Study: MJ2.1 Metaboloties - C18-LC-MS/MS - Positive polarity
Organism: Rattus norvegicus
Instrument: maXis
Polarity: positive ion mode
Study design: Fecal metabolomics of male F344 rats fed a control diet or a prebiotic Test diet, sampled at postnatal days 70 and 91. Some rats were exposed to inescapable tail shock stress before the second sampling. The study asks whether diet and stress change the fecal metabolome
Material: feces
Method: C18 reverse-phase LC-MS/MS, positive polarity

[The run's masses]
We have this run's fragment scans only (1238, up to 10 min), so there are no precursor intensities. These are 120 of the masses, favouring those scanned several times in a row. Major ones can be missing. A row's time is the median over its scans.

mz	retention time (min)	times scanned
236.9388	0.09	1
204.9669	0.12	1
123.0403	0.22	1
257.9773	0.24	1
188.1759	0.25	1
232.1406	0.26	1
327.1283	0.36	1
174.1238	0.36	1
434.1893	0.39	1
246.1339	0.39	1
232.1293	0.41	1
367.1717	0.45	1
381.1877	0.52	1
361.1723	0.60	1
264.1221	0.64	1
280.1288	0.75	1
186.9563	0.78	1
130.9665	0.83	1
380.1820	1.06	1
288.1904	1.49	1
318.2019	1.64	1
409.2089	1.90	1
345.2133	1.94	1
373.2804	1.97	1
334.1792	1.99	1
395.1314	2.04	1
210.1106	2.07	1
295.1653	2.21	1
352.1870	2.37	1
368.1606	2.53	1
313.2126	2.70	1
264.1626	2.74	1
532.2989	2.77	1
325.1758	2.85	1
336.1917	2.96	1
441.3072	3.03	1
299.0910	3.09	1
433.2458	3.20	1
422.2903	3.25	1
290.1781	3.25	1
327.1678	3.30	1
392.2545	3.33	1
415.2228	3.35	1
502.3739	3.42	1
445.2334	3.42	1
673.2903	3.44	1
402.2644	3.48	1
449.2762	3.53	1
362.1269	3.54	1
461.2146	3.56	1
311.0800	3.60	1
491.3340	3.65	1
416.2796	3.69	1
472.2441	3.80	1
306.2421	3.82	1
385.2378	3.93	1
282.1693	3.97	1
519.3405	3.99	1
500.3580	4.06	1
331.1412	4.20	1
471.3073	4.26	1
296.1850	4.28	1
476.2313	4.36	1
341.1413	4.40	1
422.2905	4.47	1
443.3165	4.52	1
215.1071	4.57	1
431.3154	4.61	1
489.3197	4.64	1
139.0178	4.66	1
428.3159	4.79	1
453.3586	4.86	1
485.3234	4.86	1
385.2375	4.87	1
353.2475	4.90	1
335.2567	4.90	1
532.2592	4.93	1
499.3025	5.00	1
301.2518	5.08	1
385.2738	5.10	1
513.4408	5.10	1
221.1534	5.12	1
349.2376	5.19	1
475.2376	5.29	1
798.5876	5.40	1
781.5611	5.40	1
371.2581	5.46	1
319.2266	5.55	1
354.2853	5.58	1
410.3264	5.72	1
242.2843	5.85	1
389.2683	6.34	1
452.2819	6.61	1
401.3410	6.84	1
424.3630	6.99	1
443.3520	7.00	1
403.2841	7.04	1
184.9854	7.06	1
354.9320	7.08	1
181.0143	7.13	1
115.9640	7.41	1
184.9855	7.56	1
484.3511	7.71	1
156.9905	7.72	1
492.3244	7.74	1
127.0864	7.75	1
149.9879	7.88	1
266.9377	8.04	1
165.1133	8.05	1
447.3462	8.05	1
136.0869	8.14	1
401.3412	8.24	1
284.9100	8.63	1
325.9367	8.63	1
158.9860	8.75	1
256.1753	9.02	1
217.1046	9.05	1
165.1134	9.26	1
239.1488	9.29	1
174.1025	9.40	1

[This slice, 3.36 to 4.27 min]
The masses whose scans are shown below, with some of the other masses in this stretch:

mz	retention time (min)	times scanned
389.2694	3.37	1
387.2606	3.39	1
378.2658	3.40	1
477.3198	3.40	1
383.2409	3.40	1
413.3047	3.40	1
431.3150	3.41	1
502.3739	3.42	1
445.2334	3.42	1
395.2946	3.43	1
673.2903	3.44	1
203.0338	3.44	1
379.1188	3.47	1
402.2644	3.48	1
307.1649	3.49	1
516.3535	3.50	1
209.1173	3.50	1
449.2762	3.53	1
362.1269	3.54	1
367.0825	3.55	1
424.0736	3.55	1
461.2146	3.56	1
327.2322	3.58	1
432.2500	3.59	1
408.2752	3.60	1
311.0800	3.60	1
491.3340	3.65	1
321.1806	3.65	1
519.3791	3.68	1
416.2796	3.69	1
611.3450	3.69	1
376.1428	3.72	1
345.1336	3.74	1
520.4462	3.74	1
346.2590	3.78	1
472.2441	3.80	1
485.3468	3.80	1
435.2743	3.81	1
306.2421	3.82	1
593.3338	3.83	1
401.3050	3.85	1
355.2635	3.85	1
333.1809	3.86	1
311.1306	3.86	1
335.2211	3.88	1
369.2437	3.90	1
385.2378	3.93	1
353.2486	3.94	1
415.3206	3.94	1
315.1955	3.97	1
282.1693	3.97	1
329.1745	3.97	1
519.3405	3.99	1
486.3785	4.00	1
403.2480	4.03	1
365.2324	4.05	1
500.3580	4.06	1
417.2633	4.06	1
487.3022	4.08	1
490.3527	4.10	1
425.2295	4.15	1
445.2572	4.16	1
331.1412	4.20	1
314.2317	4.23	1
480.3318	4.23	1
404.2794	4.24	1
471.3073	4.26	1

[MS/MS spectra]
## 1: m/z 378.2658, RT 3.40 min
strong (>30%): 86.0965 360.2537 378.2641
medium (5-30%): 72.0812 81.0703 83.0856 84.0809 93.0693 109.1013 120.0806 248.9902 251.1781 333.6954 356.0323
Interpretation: Tentative composition C22H36NO4+. A better scan would help confirm this.
Assigned peaks:
378.2641 = precursor
360.2537 = C22H34NO3+ (loss of H2O)
120.0806 = C8H10N+
109.1013 = C8H13+
93.0693 = C7H9+
86.0965 = C5H12N+
84.0809 = C5H10N+
83.0856 = C6H11+
81.0703 = C6H9+
72.0812 = C4H10N+

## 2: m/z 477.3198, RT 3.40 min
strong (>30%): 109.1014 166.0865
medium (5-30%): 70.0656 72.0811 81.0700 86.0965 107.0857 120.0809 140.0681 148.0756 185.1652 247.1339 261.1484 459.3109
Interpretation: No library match. No confident formula. Mass differences fit H2O to 459.3109. Low-mass fragments fit 120.0809 C8H10N+, 109.1014 C8H13+, 107.0857 C8H11+, 86.0965 C5H12N+, 81.0700 C6H9+, 72.0811 C4H10N+, 70.0656 C4H8N+.

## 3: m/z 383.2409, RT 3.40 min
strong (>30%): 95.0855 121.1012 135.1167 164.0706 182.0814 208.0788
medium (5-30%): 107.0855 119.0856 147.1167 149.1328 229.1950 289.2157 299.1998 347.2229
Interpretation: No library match. No confident formula. Low-mass fragments fit 149.1328 C11H17+, 147.1167 C11H15+, 135.1167 C10H15+, 121.1012 C9H13+, 119.0856 C9H11+, 107.0855 C8H11+, 95.0855 C7H11+.

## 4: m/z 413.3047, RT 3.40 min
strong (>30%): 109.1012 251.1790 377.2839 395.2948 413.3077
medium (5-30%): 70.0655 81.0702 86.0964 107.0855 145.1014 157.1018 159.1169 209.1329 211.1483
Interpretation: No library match. No confident formula. Mass differences fit H2O to 395.2948, 2 H2O to 377.2839. Low-mass fragments fit 159.1169 C12H15+, 157.1018 C12H13+, 145.1014 C11H13+, 109.1012 C8H13+, 107.0855 C8H11+, 86.0964 C5H12N+, 81.0702 C6H9+, 70.0655 C4H8N+.

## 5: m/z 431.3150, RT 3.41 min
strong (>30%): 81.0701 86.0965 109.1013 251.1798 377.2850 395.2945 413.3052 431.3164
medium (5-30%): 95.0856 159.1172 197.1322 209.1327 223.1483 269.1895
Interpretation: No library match. No confident formula. Mass differences fit H2O to 413.3052, 2 H2O to 395.2945. Low-mass fragments fit 159.1172 C12H15+, 109.1013 C8H13+, 95.0856 C7H11+, 86.0965 C5H12N+, 81.0701 C6H9+.

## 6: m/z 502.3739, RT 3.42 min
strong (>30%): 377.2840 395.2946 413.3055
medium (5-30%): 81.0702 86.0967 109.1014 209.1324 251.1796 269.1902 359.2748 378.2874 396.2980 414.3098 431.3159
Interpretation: Likely formula C27H48O7 ([M+NH4]+, ion C27H52NO7+). Some main peaks are unassigned, so the spectrum may be mixed.

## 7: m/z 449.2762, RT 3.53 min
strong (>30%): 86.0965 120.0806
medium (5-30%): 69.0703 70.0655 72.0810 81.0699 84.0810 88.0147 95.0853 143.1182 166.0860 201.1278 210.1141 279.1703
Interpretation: Likely formula C23H36N4O5 ([M+H]+, ion C23H37N4O5+). Likely class: Polypeptides.
Assigned peaks:
279.1703 = C15H23N2O3+
201.1278 = C14H17O+
166.0860 = C9H12NO2+
143.1182 = C7H15N2O+
120.0806 = C8H10N+
95.0853 = C7H11+
86.0965 = C5H12N+
84.0810 = C5H10N+
81.0699 = C6H9+
72.0810 = C4H10N+
70.0655 = C4H8N+
69.0703 = C5H9+

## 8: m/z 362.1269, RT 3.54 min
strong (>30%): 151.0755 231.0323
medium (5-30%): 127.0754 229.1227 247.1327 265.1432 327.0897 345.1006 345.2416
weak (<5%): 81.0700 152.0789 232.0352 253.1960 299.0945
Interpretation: Likely formula C15H20O7S ([M+NH4]+, ion C15H24NO7S+).
Chance of each structure for C15H20O7S [M+NH4]+:
49% gamma-CEHC sulfate, Cc1c(OS(=O)(=O)O)cc2c(c1C)OC(C)(CCC(=O)O)CC2
3% CC1(CCC(=O)O)CCc2cccc(CCOS(=O)(=O)O)c2O1
48% none of these
Assigned peaks:
345.1006 = C15H21O7S+ (loss of NH3)
327.0897 = C15H19O6S+ (loss of H2O + NH3)
299.0945 = C14H19O5S+ (loss of CH5NO2)
265.1432 = C15H21O4+ (loss of H3NO3S)
231.0323 = C9H11O5S+
151.0755 = C9H11O2+
127.0754 = C7H11O2+

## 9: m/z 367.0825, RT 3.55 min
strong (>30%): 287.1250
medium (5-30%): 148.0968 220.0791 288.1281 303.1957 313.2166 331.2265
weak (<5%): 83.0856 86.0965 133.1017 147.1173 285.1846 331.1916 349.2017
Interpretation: Comes out with scan 8, and together they fit one molecule, C15H20O7S, as [M+NH4]+ there and [M+Na]+ here. That would make the ion C15H20NaO7S+.
Assigned peaks:
287.1250 = C15H20NaO4+ (loss of SO3)

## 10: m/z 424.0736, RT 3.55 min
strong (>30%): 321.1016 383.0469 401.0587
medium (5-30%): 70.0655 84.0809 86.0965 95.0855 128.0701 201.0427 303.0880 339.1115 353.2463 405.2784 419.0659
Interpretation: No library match. No confident formula. Low-mass fragments fit 95.0855 C7H11+, 86.0965 C5H12N+, 84.0809 C5H10N+, 70.0655 C4H8N+.

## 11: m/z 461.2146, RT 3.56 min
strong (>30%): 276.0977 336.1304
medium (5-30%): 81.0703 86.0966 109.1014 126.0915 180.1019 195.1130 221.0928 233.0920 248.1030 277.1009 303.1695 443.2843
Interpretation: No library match. No confident formula. Low-mass fragments fit 126.0915 C7H12NO+, 109.1014 C8H13+, 86.0966 C5H12N+, 81.0703 C6H9+.

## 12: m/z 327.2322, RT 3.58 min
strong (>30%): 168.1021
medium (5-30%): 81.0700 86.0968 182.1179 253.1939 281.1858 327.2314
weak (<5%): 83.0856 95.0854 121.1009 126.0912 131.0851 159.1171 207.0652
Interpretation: Tentative composition C22H31O2+. Some main peaks are unassigned, so the spectrum may be mixed.

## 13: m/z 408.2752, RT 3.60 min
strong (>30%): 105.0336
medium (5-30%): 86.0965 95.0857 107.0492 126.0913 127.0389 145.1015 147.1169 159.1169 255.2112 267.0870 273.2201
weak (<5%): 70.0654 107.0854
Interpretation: The ion is C23H38NO5+.
Assigned peaks:
255.2112 = C19H27+
159.1169 = C12H15+
147.1169 = C11H15+
145.1015 = C11H13+
127.0389 = C6H7O3+
107.0492 = C7H7O+
105.0336 = C7H5O+
95.0857 = C7H11+

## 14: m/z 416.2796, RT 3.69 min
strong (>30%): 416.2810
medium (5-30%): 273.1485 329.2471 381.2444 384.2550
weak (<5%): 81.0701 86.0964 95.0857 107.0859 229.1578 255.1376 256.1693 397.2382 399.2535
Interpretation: The ion is C25H38NO4+.
Assigned peaks:
416.2810 = precursor
399.2535 = C25H35O4+ (loss of NH3)
384.2550 = C24H34NO3+ (loss of CH4O)
329.2471 = C22H33O2+ (loss of C3H5NO2)
273.1485 = C17H21O3+
256.1693 = C17H22NO+
255.1376 = C17H19O2+
107.0859 = C8H11+
95.0857 = C7H11+
81.0701 = C6H9+

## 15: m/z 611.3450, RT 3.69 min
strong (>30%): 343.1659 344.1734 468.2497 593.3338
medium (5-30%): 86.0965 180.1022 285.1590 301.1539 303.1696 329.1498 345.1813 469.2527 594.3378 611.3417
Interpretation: Likely formula C33H46N4O7 ([M+H]+, ion C33H47N4O7+). Likely class: Tetrapyrroles and derivatives.
Assigned peaks:
611.3417 = precursor
593.3338 = C33H45N4O6+ (loss of H2O)
468.2497 = C26H34N3O5+
345.1813 = C19H25N2O4+
344.1734 = C19H24N2O4+•
343.1659 = C19H23N2O4+
329.1498 = C18H21N2O4+
303.1696 = C17H23N2O3+
301.1539 = C17H21N2O3+
285.1590 = C17H21N2O2+
180.1022 = C10H14NO2+
86.0965 = C5H12N+

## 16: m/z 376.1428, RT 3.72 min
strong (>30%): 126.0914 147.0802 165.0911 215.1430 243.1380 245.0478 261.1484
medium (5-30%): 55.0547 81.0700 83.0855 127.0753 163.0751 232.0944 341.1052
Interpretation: The ion is C16H26NO7S+.
Assigned peaks:
341.1052 = C16H21O6S+ (loss of H2O + NH3)
245.0478 = C10H13O5S+
215.1430 = C15H19O+
165.0911 = C10H13O2+
163.0751 = C10H11O2+
147.0802 = C10H11O+
127.0753 = C7H11O2+
83.0855 = C6H11+
81.0700 = C6H9+
55.0547 = C4H7+

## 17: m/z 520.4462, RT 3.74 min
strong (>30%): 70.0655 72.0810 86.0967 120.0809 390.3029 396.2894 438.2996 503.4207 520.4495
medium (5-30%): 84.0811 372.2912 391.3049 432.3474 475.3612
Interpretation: The ion is C31H58N3O3+. A better scan would help confirm this.
Assigned peaks:
520.4495 = precursor
503.4207 = C31H55N2O3+ (loss of NH3)
432.3474 = C27H46NO3+ (loss of C4H12N2)
120.0809 = C8H10N+
86.0967 = C5H12N+
84.0811 = C5H10N+
72.0810 = C4H10N+
70.0655 = C4H8N+

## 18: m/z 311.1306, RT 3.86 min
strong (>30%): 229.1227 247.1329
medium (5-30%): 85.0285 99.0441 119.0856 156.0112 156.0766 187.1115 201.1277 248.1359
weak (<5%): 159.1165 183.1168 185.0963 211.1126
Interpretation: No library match. Tentative formulas, best first: C16H23O4S+, score 0.55. The first would be C16H22O4S as [M+H]+. If C16H23O4S+: peaks explained: 247.1329 C15H19O3+, 229.1227 C15H17O2+, 201.1277 C14H17O+, 187.1115 C13H15O+, 119.0856 C9H11+, 99.0441 C5H7O2+, 85.0285 C4H5O2+.

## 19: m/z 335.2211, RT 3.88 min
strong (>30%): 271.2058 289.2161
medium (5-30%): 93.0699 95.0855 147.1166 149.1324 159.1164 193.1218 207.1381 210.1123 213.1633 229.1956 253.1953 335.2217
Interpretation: Likely formula C20H30O4 ([M+H]+, ion C20H31O4+).
Chance of each structure for C20H30O4 [M+H]+:
17% Agathic acid, C=C1CCC2C(C)(C(=O)O)CCCC2(C)C1CCC(C)=CC(=O)O
11% C=CC1(C)CC(O)C2(CCC3C(C)(C(=O)O)CCCC3(C)C2=O)C1
7% CC1(C(=O)O)CCCC2(C)C3CCC4CC3(CCC12)CC4C(=O)O
65% none of these
Assigned peaks:
335.2217 = precursor
289.2161 = C19H29O2+ (loss of CH2O2)
271.2058 = C19H27O+ (loss of CH2O2 + H2O)
253.1953 = C19H25+
229.1956 = C17H25+
213.1633 = C16H21+
207.1381 = C13H19O2+
193.1218 = C12H17O2+
159.1164 = C12H15+
149.1324 = C11H17+
147.1166 = C11H15+
95.0855 = C7H11+
93.0699 = C7H9+

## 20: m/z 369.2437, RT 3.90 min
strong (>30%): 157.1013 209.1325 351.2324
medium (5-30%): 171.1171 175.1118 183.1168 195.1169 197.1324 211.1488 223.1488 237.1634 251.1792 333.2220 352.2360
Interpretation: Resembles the [M+H-H2O]+ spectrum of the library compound (CC(C=CC(=O)O)C1CCC2C3C(O)CC4CC(O)CCC4(C)C3CCC12C, m/z 373.2737); the precursor differs by -H4. Ion formula C24H33O3+. The formula is firmer than the structure.
Assigned peaks:
351.2324 = C24H31O2+ (loss of H2O)
333.2220 = C24H29O+ (loss of 2 H2O)
251.1792 = C19H23+
237.1634 = C18H21+
223.1488 = C17H19+
211.1488 = C16H19+
209.1325 = C16H17+
197.1324 = C15H17+
195.1169 = C15H15+
183.1168 = C14H15+
171.1171 = C13H15+
157.1013 = C12H13+

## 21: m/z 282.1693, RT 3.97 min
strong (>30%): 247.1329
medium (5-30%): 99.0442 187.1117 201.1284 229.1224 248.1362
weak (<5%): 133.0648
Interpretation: Likely formula C15H20O4 ([M+NH4]+, ion C15H24NO4+).
Assigned peaks:
247.1329 = C15H19O3+ (loss of H2O + NH3)
229.1224 = C15H17O2+ (loss of 2 H2O + NH3)
201.1284 = C14H17O+
187.1117 = C13H15O+
99.0442 = C5H7O2+

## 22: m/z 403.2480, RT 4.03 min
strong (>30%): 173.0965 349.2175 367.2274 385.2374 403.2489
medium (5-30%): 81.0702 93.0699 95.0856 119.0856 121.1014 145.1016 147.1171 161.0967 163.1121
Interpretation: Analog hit: Gitoxigenin | CC12CCC(O)CC1CCC1C2CCC2(C)C(C3=CC(=O)OC3)C(O)CC12O | [M+H-H2O]+ | delta +30.0106 | +CH2O. Ion formula C24H35O5+. The formula is firmer than the structure.
Assigned peaks:
403.2489 = precursor
385.2374 = C24H33O4+ (loss of H2O)
367.2274 = C24H31O3+ (loss of 2 H2O)
349.2175 = C24H29O2+ (loss of 3 H2O)
173.0965 = C12H13O+
163.1121 = C11H15O+
161.0967 = C11H13O+
147.1171 = C11H15+
145.1016 = C11H13+
121.1014 = C9H13+
119.0856 = C9H11+
95.0856 = C7H11+
93.0699 = C7H9+
81.0702 = C6H9+

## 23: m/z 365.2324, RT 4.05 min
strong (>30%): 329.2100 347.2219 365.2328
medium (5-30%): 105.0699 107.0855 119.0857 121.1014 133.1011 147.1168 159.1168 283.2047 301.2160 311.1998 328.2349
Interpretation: Level 3: related to the [M+H-H2O]+ ion of aphidicolin, CC1(CO)C(O)CCC2(C)C1CCC1CC3CC12CCC3(O)CO, with +CO2 (+43.9898 Da). Ion formula C21H33O5+. The scaffold is a hypothesis.
Assigned peaks:
365.2328 = precursor
347.2219 = C21H31O4+ (loss of H2O)
329.2100 = C21H29O3+ (loss of 2 H2O)
311.1998 = C21H27O2+ (loss of 3 H2O)
301.2160 = C20H29O2+ (loss of CH2O2 + H2O)
159.1168 = C12H15+
147.1168 = C11H15+
133.1011 = C10H13+
121.1014 = C9H13+
119.0857 = C9H11+
107.0855 = C8H11+
105.0699 = C8H9+

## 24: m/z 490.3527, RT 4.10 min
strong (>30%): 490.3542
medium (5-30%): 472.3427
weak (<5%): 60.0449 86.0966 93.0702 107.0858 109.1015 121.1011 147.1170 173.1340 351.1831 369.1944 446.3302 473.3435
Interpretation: The ion is C29H48NO5+.
Assigned peaks:
490.3542 = precursor
472.3427 = C29H46NO4+ (loss of H2O)
147.1170 = C11H15+
121.1011 = C9H13+
109.1015 = C8H13+
107.0858 = C8H11+
93.0702 = C7H9+
86.0966 = C5H12N+
60.0449 = C2H6NO+

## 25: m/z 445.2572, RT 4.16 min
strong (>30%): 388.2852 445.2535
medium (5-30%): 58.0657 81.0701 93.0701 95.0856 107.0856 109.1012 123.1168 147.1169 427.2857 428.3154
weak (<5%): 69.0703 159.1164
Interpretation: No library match. No confident formula. Low-mass fragments fit 159.1164 C12H15+, 147.1169 C11H15+, 123.1168 C9H15+, 109.1012 C8H13+, 107.0856 C8H11+, 95.0856 C7H11+, 93.0701 C7H9+, 81.0701 C6H9+, 58.0657 C3H8N+.

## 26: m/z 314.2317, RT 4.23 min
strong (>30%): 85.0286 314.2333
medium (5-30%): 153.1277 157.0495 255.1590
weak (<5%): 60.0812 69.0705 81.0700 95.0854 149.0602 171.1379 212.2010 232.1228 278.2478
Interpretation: [M+H]+ of CAR 10:1, C17H31NO4 (rule-based lipid annotation).
Assigned peaks:
314.2333 = precursor
255.1590 = C14H23O4+ (loss of C3H9N)
157.0495 = C7H9O4+
153.1277 = C10H17O+
85.0286 = C4H5O2+
81.0700 = C6H9+
60.0812 = C3H10N+

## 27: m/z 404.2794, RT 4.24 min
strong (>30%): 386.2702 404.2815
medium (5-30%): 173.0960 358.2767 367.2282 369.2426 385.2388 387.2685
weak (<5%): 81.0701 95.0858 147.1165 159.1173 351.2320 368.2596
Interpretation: The ion is C24H38NO4+.
Assigned peaks:
404.2815 = precursor
386.2702 = C24H36NO3+ (loss of H2O)
369.2426 = C24H33O3+ (loss of H2O + NH3)
368.2596 = C24H34NO2+ (loss of 2 H2O)
351.2320 = C24H31O2+ (loss of 2 H2O + NH3)
173.0960 = C12H13O+
147.1165 = C11H15+
95.0858 = C7H11+
81.0701 = C6H9+

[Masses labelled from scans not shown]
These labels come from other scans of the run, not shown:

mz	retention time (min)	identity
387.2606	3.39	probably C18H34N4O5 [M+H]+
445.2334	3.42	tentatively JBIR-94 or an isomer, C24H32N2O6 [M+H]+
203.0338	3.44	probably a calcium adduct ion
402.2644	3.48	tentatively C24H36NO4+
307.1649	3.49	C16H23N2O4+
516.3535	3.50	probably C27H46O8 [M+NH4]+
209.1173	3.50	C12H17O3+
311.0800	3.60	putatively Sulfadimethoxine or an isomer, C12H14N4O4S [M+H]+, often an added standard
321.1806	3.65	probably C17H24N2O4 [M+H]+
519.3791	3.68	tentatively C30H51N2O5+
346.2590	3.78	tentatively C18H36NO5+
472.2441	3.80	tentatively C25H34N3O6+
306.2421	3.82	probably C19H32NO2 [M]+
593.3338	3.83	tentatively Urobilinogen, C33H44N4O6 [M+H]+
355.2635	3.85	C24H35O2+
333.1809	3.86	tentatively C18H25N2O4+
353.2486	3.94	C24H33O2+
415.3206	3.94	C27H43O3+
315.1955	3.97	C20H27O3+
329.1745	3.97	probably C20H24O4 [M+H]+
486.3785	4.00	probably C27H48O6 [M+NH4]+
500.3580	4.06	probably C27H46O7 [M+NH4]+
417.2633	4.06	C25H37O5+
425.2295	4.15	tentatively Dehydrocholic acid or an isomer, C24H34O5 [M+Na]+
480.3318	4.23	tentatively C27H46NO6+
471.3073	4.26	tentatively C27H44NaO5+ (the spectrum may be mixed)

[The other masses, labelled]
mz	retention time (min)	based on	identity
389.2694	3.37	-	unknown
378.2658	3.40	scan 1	tentatively C22H36NO4+
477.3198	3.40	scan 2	unknown
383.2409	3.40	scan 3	unknown
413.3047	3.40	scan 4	unknown
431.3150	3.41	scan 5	unknown
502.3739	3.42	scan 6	probably C27H48O7 [M+NH4]+ (the spectrum may be mixed)
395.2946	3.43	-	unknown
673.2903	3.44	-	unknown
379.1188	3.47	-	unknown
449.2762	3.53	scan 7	probably C23H36N4O5 [M+H]+
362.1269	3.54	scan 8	probably C15H20O7S [M+NH4]+
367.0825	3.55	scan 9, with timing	probably [M+Na]+ of the molecule that gives 362.1269 (C15H20O7S)
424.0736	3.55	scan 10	unknown
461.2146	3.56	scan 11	unknown
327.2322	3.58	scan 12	tentatively C22H31O2+ (the spectrum may be mixed)
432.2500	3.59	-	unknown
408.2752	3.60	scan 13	C23H38NO5+
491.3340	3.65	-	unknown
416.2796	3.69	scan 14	C25H38NO4+
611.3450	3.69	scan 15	probably C33H46N4O7 [M+H]+
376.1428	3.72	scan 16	C16H26NO7S+
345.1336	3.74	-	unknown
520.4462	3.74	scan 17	probably C31H58N3O3+
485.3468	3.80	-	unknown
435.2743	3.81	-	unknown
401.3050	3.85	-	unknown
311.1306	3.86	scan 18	unknown
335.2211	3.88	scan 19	probably C20H30O4 [M+H]+
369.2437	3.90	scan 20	C24H33O3+
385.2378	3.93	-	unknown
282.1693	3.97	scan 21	probably C15H20O4 [M+NH4]+
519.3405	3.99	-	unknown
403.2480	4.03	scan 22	C24H35O5+
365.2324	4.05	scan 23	C21H33O5+
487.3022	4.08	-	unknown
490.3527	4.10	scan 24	C29H48NO5+
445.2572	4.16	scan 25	unknown
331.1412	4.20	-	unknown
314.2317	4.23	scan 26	CAR 10:1, C17H31NO4 [M+H]+
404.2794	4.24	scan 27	C24H38NO4+

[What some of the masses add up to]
- At 3.54 min, 2 masses probably come from one molecule, C15H20O7S: 362.1269 [M+NH4]+ and 367.0825 [M+Na]+.